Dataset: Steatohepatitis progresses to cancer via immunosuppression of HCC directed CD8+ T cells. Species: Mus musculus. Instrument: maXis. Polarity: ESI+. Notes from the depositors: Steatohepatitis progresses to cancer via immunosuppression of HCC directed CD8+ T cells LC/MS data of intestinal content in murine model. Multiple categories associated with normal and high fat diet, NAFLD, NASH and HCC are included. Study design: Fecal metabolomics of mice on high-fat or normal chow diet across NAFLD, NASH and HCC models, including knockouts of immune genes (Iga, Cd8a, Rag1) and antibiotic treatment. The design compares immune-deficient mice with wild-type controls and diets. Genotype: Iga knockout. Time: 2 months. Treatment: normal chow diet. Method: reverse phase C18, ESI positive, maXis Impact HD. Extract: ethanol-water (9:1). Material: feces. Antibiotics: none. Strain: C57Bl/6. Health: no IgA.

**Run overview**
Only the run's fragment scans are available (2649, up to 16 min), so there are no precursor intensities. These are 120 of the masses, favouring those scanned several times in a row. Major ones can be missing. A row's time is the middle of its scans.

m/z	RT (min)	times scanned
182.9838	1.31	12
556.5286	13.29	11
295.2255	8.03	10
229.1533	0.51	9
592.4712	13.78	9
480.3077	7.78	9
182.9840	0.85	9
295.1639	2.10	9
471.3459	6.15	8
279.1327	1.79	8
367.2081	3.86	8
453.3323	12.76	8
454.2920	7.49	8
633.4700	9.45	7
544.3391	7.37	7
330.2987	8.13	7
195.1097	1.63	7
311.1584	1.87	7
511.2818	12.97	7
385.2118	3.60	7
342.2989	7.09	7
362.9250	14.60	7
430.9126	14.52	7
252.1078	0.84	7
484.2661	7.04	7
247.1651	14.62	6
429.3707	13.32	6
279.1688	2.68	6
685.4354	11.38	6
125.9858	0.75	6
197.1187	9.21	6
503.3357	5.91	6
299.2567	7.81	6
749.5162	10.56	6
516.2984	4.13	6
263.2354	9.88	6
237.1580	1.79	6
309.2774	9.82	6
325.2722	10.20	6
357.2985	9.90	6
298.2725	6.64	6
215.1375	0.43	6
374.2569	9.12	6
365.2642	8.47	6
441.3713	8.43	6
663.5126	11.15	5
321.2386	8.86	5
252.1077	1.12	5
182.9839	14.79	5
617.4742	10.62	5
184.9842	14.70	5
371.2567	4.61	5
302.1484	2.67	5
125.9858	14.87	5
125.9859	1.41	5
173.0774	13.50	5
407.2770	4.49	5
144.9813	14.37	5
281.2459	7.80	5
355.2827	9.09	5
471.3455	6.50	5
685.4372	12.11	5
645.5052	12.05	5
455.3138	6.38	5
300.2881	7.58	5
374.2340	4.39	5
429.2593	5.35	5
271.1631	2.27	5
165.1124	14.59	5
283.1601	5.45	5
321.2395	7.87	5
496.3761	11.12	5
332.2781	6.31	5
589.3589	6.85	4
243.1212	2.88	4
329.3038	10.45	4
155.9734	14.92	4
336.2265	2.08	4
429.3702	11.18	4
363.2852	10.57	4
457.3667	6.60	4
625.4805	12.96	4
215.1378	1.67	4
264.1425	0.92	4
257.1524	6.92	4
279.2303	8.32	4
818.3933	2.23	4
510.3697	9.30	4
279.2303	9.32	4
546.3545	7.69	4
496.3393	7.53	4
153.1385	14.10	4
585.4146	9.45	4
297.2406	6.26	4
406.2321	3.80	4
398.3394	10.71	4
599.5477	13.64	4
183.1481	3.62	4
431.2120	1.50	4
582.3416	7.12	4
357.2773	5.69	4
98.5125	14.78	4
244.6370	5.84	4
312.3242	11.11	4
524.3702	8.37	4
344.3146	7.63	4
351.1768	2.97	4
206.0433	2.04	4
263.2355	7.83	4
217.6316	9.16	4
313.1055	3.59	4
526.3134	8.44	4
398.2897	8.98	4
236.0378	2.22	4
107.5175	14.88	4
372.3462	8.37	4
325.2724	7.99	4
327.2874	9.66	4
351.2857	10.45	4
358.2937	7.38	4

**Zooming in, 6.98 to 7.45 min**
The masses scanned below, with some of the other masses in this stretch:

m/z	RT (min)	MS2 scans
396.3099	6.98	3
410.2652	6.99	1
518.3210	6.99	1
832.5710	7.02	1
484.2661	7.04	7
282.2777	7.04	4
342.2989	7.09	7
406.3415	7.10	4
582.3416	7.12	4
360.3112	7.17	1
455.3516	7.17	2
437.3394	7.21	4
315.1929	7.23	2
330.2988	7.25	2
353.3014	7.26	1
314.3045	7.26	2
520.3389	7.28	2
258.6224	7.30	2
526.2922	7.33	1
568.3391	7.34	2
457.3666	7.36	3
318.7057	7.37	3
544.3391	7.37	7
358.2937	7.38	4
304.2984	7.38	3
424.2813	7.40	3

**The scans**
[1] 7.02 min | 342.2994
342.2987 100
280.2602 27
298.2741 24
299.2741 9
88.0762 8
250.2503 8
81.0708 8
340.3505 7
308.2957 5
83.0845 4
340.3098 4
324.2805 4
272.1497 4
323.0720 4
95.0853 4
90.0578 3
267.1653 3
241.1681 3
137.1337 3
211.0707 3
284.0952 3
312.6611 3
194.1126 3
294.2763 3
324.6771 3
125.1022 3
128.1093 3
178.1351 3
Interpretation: Assigned ions: 298.2741 C18H36NO2+, 280.2602 C18H34NO+, 88.0762 C4H10NO+. Best ion formula, uncertain: C20H40NO3+. (p = 0.71)

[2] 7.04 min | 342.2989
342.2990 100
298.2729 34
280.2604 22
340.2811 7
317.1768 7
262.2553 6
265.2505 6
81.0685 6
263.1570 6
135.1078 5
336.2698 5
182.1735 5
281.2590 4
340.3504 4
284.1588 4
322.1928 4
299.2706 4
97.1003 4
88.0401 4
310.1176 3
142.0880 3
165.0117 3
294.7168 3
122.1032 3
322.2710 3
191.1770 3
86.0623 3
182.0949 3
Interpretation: Best ion formula, uncertain: C20H40NO3+. (p = 0.61)

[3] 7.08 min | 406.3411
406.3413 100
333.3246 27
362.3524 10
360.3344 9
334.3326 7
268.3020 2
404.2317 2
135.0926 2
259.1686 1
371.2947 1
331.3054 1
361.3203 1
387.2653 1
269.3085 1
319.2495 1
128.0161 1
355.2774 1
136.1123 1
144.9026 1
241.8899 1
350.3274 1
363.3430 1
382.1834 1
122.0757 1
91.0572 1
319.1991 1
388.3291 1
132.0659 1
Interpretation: Precursor loses CO2 to 362.3524, CH2O2 to 360.3344. Peaks explained: 362.3524 C23H44N3+, 360.3344 C23H42N3+, 333.3246 C22H41N2+, 135.0926 C8H11N2+. Best ion formula, uncertain: C24H44N3O2+. (p = 0.61)

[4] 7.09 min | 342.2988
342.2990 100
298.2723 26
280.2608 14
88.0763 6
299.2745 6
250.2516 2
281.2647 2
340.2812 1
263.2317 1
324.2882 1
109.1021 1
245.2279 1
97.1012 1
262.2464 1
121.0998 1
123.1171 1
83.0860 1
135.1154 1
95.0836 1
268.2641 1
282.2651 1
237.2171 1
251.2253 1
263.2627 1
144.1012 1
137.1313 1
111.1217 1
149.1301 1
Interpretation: Fragment formulas: 298.2723 C18H36NO2+, 280.2608 C18H34NO+, 250.2516 C17H32N+, 88.0763 C4H10NO+. C20H40NO3+; most likely C20H39NO3 as [M+H]+. No structure assigned. (p = 0.85).
Chance of each structure for C20H39NO3 [M+H]+:
4-(2-aminoethyl)-2-(1-hydroxyethyl)hexadec-9-enoic acid, CCCCCCC=CCCCCC(CCN)CC(C(=O)O)C(C)O (7%)
CCCCCCC=CCCCC(CCC(C(=O)O)C(C)O)CNC (5%)
none of these (88%)

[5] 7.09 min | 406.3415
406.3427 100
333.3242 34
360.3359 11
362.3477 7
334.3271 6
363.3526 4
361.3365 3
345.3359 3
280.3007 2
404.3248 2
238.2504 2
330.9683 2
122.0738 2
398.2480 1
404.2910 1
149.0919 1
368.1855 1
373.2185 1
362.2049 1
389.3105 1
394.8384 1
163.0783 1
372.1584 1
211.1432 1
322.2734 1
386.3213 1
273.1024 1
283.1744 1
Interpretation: C24H44N3O2+; most likely C24H43N3O2 as [M+H]+. No structure assigned. (p = 0.93) Class: Carboxylic acids and derivatives.

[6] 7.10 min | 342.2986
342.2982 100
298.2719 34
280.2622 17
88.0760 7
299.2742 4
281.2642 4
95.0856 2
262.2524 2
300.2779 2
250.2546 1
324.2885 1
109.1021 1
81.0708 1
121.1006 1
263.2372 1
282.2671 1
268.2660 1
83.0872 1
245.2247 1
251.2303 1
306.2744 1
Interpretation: Assigned product ions: 298.2719 C18H36NO2+, 280.2622 C18H34NO+, 88.0760 C4H10NO+. The ion is C20H40NO3+. (p = 0.99)

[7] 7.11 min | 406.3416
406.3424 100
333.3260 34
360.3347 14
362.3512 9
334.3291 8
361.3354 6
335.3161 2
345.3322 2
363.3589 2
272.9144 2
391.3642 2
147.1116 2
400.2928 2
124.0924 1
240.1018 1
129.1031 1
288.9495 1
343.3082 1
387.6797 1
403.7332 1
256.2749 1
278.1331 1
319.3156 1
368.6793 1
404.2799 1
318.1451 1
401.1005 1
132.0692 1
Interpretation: C24H44N3O2+; most likely C24H43N3O2 as [M+H]+. No structure assigned. (p = 0.92) Class: Carboxylic acids and derivatives.

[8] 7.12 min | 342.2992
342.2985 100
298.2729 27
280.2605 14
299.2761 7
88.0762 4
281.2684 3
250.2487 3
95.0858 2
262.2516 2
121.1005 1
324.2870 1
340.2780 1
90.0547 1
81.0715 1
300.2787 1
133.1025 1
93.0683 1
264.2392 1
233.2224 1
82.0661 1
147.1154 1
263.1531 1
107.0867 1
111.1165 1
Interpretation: Peaks explained: 298.2729 C18H36NO2+, 280.2605 C18H34NO+, 88.0762 C4H10NO+. The ion is C20H40NO3+. (p = 0.99)

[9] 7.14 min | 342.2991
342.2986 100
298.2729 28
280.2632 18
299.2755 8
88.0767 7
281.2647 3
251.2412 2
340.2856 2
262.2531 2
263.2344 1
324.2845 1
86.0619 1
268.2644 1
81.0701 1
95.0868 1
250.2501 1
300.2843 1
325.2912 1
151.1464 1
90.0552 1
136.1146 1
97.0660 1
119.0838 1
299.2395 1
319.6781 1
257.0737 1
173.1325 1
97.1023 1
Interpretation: The ion is C20H40NO3+. (p = 0.99)

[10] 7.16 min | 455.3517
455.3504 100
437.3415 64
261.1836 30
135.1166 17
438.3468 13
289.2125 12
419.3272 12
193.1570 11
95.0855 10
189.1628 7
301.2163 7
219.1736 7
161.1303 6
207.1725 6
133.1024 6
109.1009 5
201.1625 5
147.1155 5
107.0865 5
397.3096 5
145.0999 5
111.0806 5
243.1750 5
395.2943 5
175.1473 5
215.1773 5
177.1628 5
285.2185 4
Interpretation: The ion is C30H47O3+. (p = 1.00) Class: Prenol lipids.

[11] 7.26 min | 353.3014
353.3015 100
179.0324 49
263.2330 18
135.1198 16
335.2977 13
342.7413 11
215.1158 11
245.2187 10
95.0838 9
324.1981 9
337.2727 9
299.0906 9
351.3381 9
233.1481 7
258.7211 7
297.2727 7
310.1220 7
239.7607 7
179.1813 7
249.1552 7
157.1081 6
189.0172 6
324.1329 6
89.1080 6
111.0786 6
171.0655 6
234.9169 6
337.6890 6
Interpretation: By mass alone: 89.1080 C4H13N2+. No confident formula. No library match.

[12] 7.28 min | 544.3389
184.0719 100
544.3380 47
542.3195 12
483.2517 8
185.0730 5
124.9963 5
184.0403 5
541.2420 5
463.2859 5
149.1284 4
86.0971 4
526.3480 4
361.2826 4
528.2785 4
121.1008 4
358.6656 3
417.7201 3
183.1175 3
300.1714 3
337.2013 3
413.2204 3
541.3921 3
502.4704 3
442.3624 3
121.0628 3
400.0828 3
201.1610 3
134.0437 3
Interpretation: [M+H]+ of LPC 20:4, C28H50NO7P (rule-based lipid annotation).

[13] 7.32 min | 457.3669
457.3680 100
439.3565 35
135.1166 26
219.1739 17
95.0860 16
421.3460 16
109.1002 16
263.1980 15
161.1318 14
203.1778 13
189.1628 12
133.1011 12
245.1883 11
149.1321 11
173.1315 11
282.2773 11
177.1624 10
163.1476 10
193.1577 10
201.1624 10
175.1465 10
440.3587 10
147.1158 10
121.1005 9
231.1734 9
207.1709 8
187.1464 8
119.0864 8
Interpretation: C30H49O3+; most likely C30H48O3 as [M+H]+. No structure assigned. (p = 0.93)

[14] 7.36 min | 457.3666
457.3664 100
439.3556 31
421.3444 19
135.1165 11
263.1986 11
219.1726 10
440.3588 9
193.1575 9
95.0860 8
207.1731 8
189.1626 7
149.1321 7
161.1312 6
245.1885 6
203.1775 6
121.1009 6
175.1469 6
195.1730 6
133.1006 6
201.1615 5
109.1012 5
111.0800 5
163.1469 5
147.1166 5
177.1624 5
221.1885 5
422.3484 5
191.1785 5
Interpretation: C30H49O3+; most likely C30H48O3 as [M+H]+. No structure assigned. (p = 0.94)

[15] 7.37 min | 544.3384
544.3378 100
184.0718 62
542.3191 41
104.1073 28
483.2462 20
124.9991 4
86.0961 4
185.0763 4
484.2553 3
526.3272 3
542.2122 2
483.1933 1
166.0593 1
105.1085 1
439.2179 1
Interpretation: LPC 20:4, C28H50NO7P, [M+H]+; lysophosphatidylcholine by its class-specific fragments.

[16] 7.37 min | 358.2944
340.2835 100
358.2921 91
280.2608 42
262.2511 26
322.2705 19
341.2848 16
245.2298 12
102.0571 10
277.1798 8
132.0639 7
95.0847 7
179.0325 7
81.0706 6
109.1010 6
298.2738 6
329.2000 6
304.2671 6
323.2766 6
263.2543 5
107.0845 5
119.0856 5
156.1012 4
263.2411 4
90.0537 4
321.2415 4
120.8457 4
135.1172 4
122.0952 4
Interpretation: The ion is C20H40NO4+. (p = 1.00)

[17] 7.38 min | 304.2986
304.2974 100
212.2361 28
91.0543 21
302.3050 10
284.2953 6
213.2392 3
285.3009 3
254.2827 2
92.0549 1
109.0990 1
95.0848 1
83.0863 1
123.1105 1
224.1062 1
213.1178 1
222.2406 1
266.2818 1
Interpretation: Peaks explained: 212.2361 C14H30N+, 91.0543 C7H7+. [M]+ of C21H38N: Benzododecinium, CCCCCCCCCCCC[N+](C)(C)Cc1ccccc1, or an isomer much like it. (p = 0.99) Class: Benzene and substituted derivatives.

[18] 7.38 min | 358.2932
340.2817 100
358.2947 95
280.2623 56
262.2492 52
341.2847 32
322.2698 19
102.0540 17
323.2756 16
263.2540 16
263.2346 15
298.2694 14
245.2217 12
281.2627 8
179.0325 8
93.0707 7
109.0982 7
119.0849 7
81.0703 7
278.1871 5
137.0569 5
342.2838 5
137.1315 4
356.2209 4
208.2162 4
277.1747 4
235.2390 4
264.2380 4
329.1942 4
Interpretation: The ion is C20H40NO4+. (p = 1.00)

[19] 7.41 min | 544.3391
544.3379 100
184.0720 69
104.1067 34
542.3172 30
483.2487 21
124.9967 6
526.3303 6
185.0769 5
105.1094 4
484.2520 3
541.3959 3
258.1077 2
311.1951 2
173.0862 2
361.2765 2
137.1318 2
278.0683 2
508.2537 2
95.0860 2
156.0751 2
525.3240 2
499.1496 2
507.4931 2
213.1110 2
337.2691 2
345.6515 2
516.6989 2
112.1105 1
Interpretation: Fragments are those of a lysophosphatidylcholine. Mass fits LPC 20:4, C28H50NO7P, as [M+H]+.

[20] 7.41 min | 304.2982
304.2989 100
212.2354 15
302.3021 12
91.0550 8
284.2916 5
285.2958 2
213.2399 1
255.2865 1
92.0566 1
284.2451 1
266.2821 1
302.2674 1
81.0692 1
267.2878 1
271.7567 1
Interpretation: [M]+ of C21H38N: Benzododecinium, CCCCCCCCCCCC[N+](C)(C)Cc1ccccc1, or an isomer much like it. (p = 0.99) Class: Benzene and substituted derivatives.

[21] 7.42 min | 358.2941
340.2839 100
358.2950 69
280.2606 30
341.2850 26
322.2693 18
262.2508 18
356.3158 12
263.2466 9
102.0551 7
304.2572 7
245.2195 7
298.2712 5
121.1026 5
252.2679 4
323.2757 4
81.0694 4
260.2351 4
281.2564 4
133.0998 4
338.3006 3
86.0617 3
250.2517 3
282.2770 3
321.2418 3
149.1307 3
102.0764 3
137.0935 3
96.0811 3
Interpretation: The ion is C20H40NO4+. (p = 0.99)

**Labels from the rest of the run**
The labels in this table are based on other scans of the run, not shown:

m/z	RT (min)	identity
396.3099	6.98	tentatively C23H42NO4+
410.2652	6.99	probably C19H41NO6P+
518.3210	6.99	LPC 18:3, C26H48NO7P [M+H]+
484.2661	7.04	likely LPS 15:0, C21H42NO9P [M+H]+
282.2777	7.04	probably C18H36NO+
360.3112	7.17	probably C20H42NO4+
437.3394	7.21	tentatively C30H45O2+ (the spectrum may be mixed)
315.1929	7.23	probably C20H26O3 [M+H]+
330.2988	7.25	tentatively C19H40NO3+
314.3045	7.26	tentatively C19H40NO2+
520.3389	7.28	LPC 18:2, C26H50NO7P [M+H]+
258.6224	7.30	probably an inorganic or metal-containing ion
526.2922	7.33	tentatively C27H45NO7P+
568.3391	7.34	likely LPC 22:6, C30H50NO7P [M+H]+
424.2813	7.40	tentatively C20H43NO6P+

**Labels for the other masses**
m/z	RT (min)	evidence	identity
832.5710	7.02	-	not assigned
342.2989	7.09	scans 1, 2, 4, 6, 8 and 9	probably C20H39NO3 [M+H]+
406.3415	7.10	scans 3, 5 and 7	probably C24H43N3O2 [M+H]+
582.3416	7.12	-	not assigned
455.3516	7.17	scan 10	C30H47O3+
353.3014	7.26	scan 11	not assigned
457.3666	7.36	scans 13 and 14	probably C30H48O3 [M+H]+
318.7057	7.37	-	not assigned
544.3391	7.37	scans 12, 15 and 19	LPC 20:4, C28H50NO7P [M+H]+
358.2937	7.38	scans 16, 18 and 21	C20H40NO4+
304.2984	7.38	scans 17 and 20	Benzododecinium or an isomer, C21H38N [M]+, usually a lab contaminant